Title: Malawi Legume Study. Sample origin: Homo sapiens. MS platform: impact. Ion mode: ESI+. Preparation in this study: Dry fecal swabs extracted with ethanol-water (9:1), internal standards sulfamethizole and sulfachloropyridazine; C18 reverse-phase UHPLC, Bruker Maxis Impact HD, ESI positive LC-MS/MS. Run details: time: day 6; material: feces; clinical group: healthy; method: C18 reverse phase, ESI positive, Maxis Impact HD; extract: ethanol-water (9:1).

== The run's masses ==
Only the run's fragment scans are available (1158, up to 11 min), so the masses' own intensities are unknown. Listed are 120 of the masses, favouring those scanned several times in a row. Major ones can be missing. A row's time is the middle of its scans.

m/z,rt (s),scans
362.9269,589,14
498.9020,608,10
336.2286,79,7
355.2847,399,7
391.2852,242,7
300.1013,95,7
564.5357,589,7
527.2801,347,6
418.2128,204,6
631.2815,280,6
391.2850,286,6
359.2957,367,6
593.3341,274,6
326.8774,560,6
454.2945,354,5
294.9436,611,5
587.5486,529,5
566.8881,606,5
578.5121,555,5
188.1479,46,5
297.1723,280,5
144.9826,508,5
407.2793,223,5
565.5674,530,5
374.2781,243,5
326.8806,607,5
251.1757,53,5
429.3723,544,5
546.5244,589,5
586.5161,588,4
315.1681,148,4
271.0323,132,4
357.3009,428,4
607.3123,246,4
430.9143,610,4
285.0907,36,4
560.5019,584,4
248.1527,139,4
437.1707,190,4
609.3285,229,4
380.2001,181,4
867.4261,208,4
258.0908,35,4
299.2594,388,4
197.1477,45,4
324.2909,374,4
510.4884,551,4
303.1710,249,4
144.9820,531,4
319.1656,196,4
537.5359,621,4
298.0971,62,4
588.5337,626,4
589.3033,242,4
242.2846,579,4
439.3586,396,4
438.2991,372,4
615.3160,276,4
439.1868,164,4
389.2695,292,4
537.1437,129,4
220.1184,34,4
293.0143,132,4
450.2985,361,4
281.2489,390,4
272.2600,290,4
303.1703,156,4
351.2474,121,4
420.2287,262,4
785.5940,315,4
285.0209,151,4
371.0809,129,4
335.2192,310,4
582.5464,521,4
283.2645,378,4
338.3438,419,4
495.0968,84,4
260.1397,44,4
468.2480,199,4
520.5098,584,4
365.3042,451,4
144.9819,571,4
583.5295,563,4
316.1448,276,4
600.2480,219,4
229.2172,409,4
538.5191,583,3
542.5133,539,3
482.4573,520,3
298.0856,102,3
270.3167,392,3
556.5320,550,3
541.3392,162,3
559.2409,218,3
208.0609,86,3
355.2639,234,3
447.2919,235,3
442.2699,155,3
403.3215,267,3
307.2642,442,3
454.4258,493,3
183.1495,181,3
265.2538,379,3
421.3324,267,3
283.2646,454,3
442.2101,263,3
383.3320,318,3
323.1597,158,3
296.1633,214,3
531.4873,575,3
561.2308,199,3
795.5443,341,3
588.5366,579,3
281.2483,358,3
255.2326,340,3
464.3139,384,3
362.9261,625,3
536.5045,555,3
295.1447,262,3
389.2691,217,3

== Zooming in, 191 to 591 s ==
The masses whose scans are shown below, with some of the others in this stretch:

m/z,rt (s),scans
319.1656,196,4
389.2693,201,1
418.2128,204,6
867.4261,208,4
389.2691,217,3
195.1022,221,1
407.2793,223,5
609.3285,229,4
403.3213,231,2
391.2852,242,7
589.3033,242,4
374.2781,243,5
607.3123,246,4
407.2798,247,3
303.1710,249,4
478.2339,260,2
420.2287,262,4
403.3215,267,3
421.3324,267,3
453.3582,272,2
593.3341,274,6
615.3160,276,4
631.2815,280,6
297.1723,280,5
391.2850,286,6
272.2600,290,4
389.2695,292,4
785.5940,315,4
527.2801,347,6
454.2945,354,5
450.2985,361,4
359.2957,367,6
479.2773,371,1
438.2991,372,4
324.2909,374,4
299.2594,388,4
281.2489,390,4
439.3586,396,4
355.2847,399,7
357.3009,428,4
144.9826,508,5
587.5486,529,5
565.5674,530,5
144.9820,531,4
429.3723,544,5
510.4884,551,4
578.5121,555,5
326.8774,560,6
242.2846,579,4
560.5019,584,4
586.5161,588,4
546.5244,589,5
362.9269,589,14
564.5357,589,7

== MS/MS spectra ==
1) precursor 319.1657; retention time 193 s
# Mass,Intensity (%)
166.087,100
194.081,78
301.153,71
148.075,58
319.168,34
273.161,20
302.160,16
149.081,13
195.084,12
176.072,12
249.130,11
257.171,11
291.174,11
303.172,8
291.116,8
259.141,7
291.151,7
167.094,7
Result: Ion C17H23N2O4+, likely [M+H]+ of C17H22N2O4; structure open. Estimated probability 0.91.
Peak formulas, by exact mass:
  m/z 148.075 C9H10NO+
  m/z 166.087 C9H12NO2+
  m/z 176.072 C10H10NO2+
  m/z 194.081 C10H12NO3+
  m/z 273.161 C16H21N2O2+ (loss of CH2O2)
  m/z 301.153 C17H21N2O3+ (loss of H2O)
  m/z 319.168 precursor

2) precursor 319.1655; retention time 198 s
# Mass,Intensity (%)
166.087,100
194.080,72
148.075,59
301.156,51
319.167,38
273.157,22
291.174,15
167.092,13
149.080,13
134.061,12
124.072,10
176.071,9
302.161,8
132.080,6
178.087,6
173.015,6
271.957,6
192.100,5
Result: Ion C17H23N2O4+, likely [M+H]+ of C17H22N2O4; structure open. Estimated probability 0.92.
Peak formulas, by exact mass:
  m/z 132.080 C9H10N+
  m/z 134.061 C8H8NO+
  m/z 148.075 C9H10NO+
  m/z 166.087 C9H12NO2+
  m/z 176.071 C10H10NO2+
  m/z 178.087 C10H12NO2+
  m/z 194.080 C10H12NO3+
  m/z 301.156 C17H21N2O3+ (loss of H2O)
  m/z 319.167 precursor

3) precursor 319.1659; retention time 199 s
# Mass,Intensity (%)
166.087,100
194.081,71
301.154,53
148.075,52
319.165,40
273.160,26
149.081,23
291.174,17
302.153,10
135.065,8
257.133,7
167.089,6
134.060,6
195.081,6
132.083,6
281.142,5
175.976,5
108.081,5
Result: Ion C17H23N2O4+, likely [M+H]+ of C17H22N2O4; structure open. Estimated probability 0.93.
Peak formulas, by exact mass:
  m/z 108.081 C7H10N+
  m/z 134.060 C8H8NO+
  m/z 135.065 C5H11O4+
  m/z 148.075 C9H10NO+
  m/z 166.087 C9H12NO2+
  m/z 194.081 C10H12NO3+
  m/z 195.081 C14H11O+
  m/z 273.160 C16H21N2O2+ (loss of CH2O2)
  m/z 301.154 C17H21N2O3+ (loss of H2O)
  m/z 319.165 precursor

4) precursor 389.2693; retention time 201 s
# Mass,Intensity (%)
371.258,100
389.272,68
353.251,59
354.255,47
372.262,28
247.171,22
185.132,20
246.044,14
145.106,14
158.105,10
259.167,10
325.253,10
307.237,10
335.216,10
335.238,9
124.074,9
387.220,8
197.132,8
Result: The ion is C24H37O4+. Estimated probability 1.00.
Peak formulas, by exact mass:
  m/z 185.132 C14H17+
  m/z 197.132 C15H17+
  m/z 259.167 C17H23O2+
  m/z 325.253 C23H33O+ (loss of CH2O2 + H2O)
  m/z 335.238 C24H31O+ (loss of 3 H2O)
  m/z 371.258 C24H35O3+ (loss of H2O)
  m/z 389.272 precursor
Candidates for C24H36O4 [M+H]+, with the chance of each:
  3,12-Diketocholanic acid, CC(CCC(=O)O)C1CCC2C3CCC4CC(=O)CCC4(C)C3CC(=O)C12C, p=21%
  3beta-Hydroxy-11-oxo-5beta-chol-8-en-24-oic Acid, CC(CCC(=O)O)C1CCC2C3=C(C(=O)CC21C)C1(C)CCC(O)CC1CC3, p=6%
  3alpha-Hydroxy-15-oxo-5beta-chol-8-en-24-oic Acid, CC(CCC(=O)O)C1CC(=O)C2C3=C(CCC21C)C1(C)CCC(O)CC1CC3, p=5%
  not listed, p=68%

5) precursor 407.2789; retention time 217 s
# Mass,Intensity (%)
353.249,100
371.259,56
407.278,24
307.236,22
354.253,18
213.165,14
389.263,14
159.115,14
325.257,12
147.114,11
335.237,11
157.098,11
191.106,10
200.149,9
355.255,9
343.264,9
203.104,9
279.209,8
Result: The ion is C24H39O5+. Estimated probability 1.00. Likely class: Steroids and steroid derivatives.
Peak formulas, by exact mass:
  m/z 191.106 C12H15O2+
  m/z 213.165 C16H21+
  m/z 279.209 C21H27+
  m/z 335.237 C24H31O+
  m/z 343.264 C23H35O2+ (loss of CH2O2 + H2O)
  m/z 353.249 C24H33O2+ (loss of 3 H2O)
  m/z 371.259 C24H35O3+ (loss of 2 H2O)
  m/z 407.278 precursor

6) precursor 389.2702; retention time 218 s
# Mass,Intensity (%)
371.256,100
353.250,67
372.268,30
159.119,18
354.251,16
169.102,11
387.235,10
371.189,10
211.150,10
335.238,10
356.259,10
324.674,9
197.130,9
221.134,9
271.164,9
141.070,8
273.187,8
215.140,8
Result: The ion is C24H37O4+. Estimated probability 0.99.
Peak formulas, by exact mass:
  m/z 141.070 C11H9+
  m/z 169.102 C13H13+
  m/z 335.238 C24H31O+ (loss of 3 H2O)
  m/z 353.250 C24H33O2+ (loss of 2 H2O)
  m/z 371.256 C24H35O3+ (loss of H2O)
Candidates for C24H36O4 [M+H]+, with the chance of each:
  3,12-Diketocholanic acid, CC(CCC(=O)O)C1CCC2C3CCC4CC(=O)CCC4(C)C3CC(=O)C12C, p=21%
  3beta-Hydroxy-11-oxo-5beta-chol-8-en-24-oic Acid, CC(CCC(=O)O)C1CCC2C3=C(C(=O)CC21C)C1(C)CCC(O)CC1CC3, p=4%
  3,11-Dioxo-5beta-cholan-24-oic Acid, CC(CCC(=O)O)C1CCC2C3CCC4CC(=O)CCC4(C)C3C(=O)CC12C, p=3%
  not listed, p=72%

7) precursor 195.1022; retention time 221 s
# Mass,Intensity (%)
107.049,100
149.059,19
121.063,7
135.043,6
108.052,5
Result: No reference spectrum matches. Formula candidates: C11H15O3+, score 0.61. Top candidate: [M+H]+ of C11H14O3. Assuming C11H15O3+: fragment formulas: 149.059 C9H9O2+, 135.043 C8H7O2+, 107.049 C7H7O+.

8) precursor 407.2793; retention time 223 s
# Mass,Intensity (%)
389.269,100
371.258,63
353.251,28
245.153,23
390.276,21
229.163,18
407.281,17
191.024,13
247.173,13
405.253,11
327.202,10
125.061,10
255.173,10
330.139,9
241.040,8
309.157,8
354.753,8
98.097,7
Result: The ion is C24H39O5+. Estimated probability 1.00.
Peak formulas, by exact mass:
  m/z 125.061 C7H9O2+
  m/z 245.153 C16H21O2+
  m/z 371.258 C24H35O3+ (loss of 2 H2O)
  m/z 389.269 C24H37O4+ (loss of H2O)
  m/z 407.281 precursor
Candidates for C24H38O5 [M+H]+, with the chance of each:
  7-Ketodeoxycholic acid, CC(CCC(=O)O)C1CCC2C3C(=O)CC4CC(O)CCC4(C)C3CC(O)C12C, p=7%
  3alpha,12beta-Dihydroxy-11-oxo-5beta-cholan-24-oic Acid, CC(CCC(=O)O)C1CCC2C3CCC4CC(O)CCC4(C)C3C(=O)C(O)C12C, p=4%
  CC1CC(=O)C(C)(CCC(=O)O)C2CCC3(C)C(C(C)CCC(=O)O)CCC3C12, p=3%
  not listed, p=86%

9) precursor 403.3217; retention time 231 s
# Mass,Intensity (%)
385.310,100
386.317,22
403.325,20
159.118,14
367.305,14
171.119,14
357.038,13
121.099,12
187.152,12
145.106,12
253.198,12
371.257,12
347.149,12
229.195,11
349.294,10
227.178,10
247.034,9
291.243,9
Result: The ion is C26H43O3+. Estimated probability 0.93.
Peak formulas, by exact mass:
  m/z 159.118 C12H15+
  m/z 227.178 C17H23+
  m/z 229.195 C17H25+
  m/z 385.310 C26H41O2+ (loss of H2O)
  m/z 403.325 precursor
Candidates for C26H42O3 [M+H]+, with the chance of each:
  CC(CCCC(C)(C)O)C1CCC2C(C=CC3=CC(O)CC(O)C3)=CCCC21C, p=10%
  CC(=O)C12CCCCC1CC1C3CC(C)C4(O)CC(O)CCC4(C)C3CCC12C, p=3%
  not listed, p=87%

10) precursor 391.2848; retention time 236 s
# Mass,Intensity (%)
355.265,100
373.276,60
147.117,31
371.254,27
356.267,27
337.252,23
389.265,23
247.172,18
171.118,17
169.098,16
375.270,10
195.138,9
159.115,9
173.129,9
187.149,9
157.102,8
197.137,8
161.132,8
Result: The ion is C24H39O4+. Estimated probability 1.00. Likely class: Steroids and steroid derivatives.
Peak formulas, by exact mass:
  m/z 147.117 C11H15+
  m/z 157.102 C12H13+
  m/z 161.132 C12H17+
  m/z 171.118 C13H15+
  m/z 187.149 C14H19+
  m/z 195.138 C12H19O2+
  m/z 337.252 C24H33O+ (loss of 3 H2O)
  m/z 355.265 C24H35O2+ (loss of 2 H2O)
  m/z 373.276 C24H37O3+ (loss of H2O)

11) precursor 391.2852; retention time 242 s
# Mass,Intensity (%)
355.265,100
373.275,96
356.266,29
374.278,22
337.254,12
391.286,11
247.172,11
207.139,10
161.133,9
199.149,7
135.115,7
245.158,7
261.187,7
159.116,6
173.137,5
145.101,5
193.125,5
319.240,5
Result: The ion is C24H39O4+. Estimated probability 1.00. Likely class: Steroids and steroid derivatives.
Peak formulas, by exact mass:
  m/z 145.101 C11H13+
  m/z 159.116 C12H15+
  m/z 161.133 C12H17+
  m/z 199.149 C15H19+
  m/z 207.139 C13H19O2+
  m/z 319.240 C24H31+
  m/z 337.254 C24H33O+ (loss of 3 H2O)
  m/z 355.265 C24H35O2+ (loss of 2 H2O)
  m/z 373.275 C24H37O3+ (loss of H2O)
  m/z 391.286 precursor

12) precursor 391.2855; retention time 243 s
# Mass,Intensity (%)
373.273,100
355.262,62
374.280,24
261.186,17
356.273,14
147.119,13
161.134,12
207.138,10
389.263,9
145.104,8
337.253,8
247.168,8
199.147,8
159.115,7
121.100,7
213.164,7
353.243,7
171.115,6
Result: The ion is C24H39O4+. Estimated probability 1.00. Likely class: Steroids and steroid derivatives.
Peak formulas, by exact mass:
  m/z 121.100 C9H13+
  m/z 199.147 C15H19+
  m/z 207.138 C13H19O2+
  m/z 213.164 C16H21+
  m/z 247.168 C16H23O2+
  m/z 261.186 C17H25O2+
  m/z 337.253 C24H33O+ (loss of 3 H2O)
  m/z 355.262 C24H35O2+ (loss of 2 H2O)
  m/z 373.273 C24H37O3+ (loss of H2O)

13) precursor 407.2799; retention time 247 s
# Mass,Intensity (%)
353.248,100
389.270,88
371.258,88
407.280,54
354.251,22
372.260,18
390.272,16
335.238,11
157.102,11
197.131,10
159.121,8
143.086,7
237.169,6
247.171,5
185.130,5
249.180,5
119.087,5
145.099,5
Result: The ion is C24H39O5+. Estimated probability 1.00. Likely class: Steroids and steroid derivatives.
Peak formulas, by exact mass:
  m/z 119.087 C9H11+
  m/z 143.086 C11H11+
  m/z 157.102 C12H13+
  m/z 237.169 C11H25O5+
  m/z 247.171 C16H23O2+
  m/z 335.238 C24H31O+
  m/z 353.248 C24H33O2+ (loss of 3 H2O)
  m/z 371.258 C24H35O3+ (loss of 2 H2O)
  m/z 389.270 C24H37O4+ (loss of H2O)
  m/z 407.280 precursor

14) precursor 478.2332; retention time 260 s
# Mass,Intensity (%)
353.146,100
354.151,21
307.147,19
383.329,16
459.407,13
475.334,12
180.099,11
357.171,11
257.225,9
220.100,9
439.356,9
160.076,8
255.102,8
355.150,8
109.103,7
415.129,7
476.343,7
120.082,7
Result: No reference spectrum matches. No confident formula. Small ions: 120.082 C8H10N+.

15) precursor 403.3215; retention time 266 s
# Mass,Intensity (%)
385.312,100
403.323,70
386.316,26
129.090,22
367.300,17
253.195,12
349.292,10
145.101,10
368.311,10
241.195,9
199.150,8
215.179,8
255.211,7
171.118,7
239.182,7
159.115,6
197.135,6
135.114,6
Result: The ion is C26H43O3+. Estimated probability 1.00. Likely class: Steroids and steroid derivatives.
Peak formulas, by exact mass:
  m/z 129.090 C7H13O2+
  m/z 145.101 C11H13+
  m/z 199.150 C15H19+
  m/z 215.179 C16H23+
  m/z 241.195 C18H25+
  m/z 255.211 C19H27+
  m/z 349.292 C26H37+ (loss of 3 H2O)
  m/z 367.300 C26H39O+ (loss of 2 H2O)
  m/z 385.312 C26H41O2+ (loss of H2O)
  m/z 403.323 precursor

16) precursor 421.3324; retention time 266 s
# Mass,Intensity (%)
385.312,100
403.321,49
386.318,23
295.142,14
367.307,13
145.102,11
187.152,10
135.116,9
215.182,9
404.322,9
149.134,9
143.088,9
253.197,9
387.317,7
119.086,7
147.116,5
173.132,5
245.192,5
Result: The ion is C26H45O4+. Estimated probability 1.00. Likely class: Steroids and steroid derivatives.
Peak formulas, by exact mass:
  m/z 119.086 C9H11+
  m/z 135.116 C10H15+
  m/z 145.102 C11H13+
  m/z 147.116 C11H15+
  m/z 149.134 C11H17+
  m/z 173.132 C13H17+
  m/z 385.312 C26H41O2+ (loss of 2 H2O)
  m/z 403.321 C26H43O3+ (loss of H2O)

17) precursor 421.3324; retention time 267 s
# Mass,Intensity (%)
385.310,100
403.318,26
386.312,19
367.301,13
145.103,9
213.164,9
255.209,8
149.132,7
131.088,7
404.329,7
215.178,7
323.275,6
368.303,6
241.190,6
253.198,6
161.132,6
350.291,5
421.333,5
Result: The ion is C26H45O4+. Estimated probability 1.00. Likely class: Steroids and steroid derivatives.
Peak formulas, by exact mass:
  m/z 149.132 C11H17+
  m/z 161.132 C12H17+
  m/z 213.164 C16H21+
  m/z 323.275 C24H35+
  m/z 367.301 C26H39O+ (loss of 3 H2O)
  m/z 385.310 C26H41O2+ (loss of 2 H2O)
  m/z 403.318 C26H43O3+ (loss of H2O)
  m/z 421.333 precursor

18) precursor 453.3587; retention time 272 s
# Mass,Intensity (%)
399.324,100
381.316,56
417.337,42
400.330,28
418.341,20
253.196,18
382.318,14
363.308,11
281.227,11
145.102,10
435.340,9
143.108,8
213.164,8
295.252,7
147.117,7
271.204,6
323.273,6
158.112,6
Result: C27H48O5, [M+H]+: C12(C)C(O)CC3C(C(O)CC4CC(O)CCC43C)C1CCC2C(C)CCC(O)C(C)CO or an isomer (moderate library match). The isomer 5beta-Bufol (CC(CCCC(C)(O)CO)C1CCC2C3C(O)CC4CC(O)CCC4(C)C3CC(O)C12C) fits about as well. Compound class: Lipids and lipid-like molecules / Steroids and steroid derivatives.
Peak formulas, by exact mass:
  m/z 145.102 C11H13+
  m/z 147.117 C11H15+
  m/z 213.164 C16H21+
  m/z 323.273 C24H35+
  m/z 363.308 C27H39+
  m/z 381.316 C27H41O+
  m/z 399.324 C27H43O2+ (loss of 3 H2O)
  m/z 417.337 C27H45O3+ (loss of 2 H2O)

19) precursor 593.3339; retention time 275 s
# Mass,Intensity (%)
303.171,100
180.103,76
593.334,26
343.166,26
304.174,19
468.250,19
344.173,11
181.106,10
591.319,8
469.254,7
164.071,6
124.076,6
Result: Ion C33H45N4O6+, likely [M+H]+ of C33H44N4O6; structure open. Estimated probability 0.99. Likely class: Tetrapyrroles and derivatives.
Peak formulas, by exact mass:
  m/z 124.076 C7H10NO+
  m/z 164.071 C9H10NO2+
  m/z 180.103 C10H14NO2+
  m/z 303.171 C17H23N2O3+
  m/z 343.166 C19H23N2O4+
  m/z 593.334 precursor
Candidates for C33H44N4O6 [M+H]+, with the chance of each:
  Urobilinogen, CCC1=C(C)C(Cc2[nH]c(Cc3[nH]c(CC4NC(=O)C(C)=C4CC)c(C)c3CCC(=O)O)c(CCC(=O)O)c2C)NC1=O, p=47%
  CCC1=C(C)C(Cc2[nH]c(Cc3[nH]c(CC4NC(=O)C(CC)=C4C)c(C)c3CCC(=O)O)c(CCC(=O)O)c2C)NC1=O, p=14%
  not listed, p=39%

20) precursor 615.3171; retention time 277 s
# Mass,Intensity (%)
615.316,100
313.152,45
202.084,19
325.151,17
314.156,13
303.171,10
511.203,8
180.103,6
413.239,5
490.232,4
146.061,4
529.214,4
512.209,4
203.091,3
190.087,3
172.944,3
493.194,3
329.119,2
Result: Elutes with scan 19, and together they fit one molecule, C33H44N4O6, as [M+H]+ there and [M+Na]+ here. [M+Na]+ of C33H44N4O6; best candidate, uncertain: Urobilinogen, CCC1=C(C)C(Cc2[nH]c(Cc3[nH]c(CC4NC(=O)C(C)=C4CC)c(C)c3CCC(=O)O)c(CCC(=O)O)c2C)NC1=O. Estimated probability 0.66. Likely class: Tetrapyrroles and derivatives.
Peak formulas, by exact mass:
  m/z 146.061 C9H8NO+
  m/z 180.103 C10H14NO2+
  m/z 190.087 C11H12NO2+
  m/z 329.119 C22H17O3+
  m/z 615.316 precursor
Candidates for C33H44N4O6 [M+Na]+, with the chance of each:
  Urobilinogen, CCC1=C(C)C(Cc2[nH]c(Cc3[nH]c(CC4NC(=O)C(C)=C4CC)c(C)c3CCC(=O)O)c(CCC(=O)O)c2C)NC1=O, p=66%
  CCC1=C(C)C(Cc2[nH]c(Cc3[nH]c(CC4NC(=O)C(CC)=C4C)c(C)c3CCC(=O)O)c(CCC(=O)O)c2C)NC1=O, p=9%
  not listed, p=25%

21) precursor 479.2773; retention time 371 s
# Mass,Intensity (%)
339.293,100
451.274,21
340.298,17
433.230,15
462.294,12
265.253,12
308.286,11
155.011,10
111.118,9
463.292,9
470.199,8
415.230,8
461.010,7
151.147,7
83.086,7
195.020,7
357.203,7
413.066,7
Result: Best ion formula, uncertain: C23H44O8P+. Some main peaks are unassigned, so the spectrum may be mixed.

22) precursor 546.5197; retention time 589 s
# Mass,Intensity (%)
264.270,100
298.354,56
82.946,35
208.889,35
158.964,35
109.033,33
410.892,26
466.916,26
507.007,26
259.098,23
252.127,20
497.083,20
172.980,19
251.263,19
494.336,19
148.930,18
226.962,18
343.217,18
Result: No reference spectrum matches. No confident formula.

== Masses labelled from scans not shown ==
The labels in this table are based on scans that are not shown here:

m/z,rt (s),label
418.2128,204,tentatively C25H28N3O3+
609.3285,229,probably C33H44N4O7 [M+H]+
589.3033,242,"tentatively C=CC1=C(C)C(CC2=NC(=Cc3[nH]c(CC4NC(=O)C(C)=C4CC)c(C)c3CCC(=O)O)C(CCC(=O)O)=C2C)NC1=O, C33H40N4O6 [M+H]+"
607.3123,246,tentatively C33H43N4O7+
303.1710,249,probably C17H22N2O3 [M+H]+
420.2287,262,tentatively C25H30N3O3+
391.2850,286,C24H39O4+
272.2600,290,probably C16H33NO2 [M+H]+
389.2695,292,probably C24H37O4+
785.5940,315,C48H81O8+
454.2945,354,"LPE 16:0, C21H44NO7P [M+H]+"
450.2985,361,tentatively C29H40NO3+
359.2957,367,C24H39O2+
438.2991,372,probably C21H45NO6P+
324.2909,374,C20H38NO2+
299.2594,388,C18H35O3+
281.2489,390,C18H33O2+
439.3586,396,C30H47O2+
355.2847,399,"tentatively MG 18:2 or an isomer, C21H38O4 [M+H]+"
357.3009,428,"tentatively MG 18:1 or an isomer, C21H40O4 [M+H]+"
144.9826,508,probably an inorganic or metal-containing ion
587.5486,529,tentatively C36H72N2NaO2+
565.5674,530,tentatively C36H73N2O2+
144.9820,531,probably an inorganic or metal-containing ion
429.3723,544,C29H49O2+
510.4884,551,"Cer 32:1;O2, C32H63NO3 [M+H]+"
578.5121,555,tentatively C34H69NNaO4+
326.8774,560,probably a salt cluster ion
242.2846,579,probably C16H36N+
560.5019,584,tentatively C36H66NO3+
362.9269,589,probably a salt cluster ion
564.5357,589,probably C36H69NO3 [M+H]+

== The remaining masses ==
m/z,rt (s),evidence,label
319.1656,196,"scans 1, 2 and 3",probably C17H22N2O4 [M+H]+
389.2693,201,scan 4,C24H37O4+
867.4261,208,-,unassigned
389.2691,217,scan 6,C24H37O4+
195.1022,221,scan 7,unassigned
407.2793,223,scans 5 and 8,C24H39O5+
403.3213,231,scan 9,C26H43O3+
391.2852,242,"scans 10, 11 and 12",C24H39O4+
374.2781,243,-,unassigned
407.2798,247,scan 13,C24H39O5+
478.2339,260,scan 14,unassigned
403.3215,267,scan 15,C26H43O3+
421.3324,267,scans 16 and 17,C26H45O4+
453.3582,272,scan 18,"tentatively CC(CO)C(O)CCC(C)C1CCC2C3C(O)CC4CC(O)CCC4(C)C3CC(O)C12C or an isomer, C27H48O5 [M+H]+"
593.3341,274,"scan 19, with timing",probably [M+H]+ of the molecule that gives 615.3160 (tentatively Urobilinogen)
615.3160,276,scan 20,"tentatively Urobilinogen, C33H44N4O6 [M+Na]+"
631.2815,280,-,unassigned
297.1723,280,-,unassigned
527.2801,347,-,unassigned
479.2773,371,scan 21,tentatively C23H44O8P+ (the spectrum may be mixed)
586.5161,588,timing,probably [M+Na]+ of the molecule that gives 564.5357 (C36H69NO3)
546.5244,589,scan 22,unassigned

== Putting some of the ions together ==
- At 276 s, 2 masses probably come from one molecule, tentatively Urobilinogen (C33H44N4O6): 615.3160 [M+Na]+ and 593.3341 [M+H]+.
- At 589 s, 2 masses probably come from one molecule, C36H69NO3: 564.5357 [M+H]+ and 586.5161 [M+Na]+.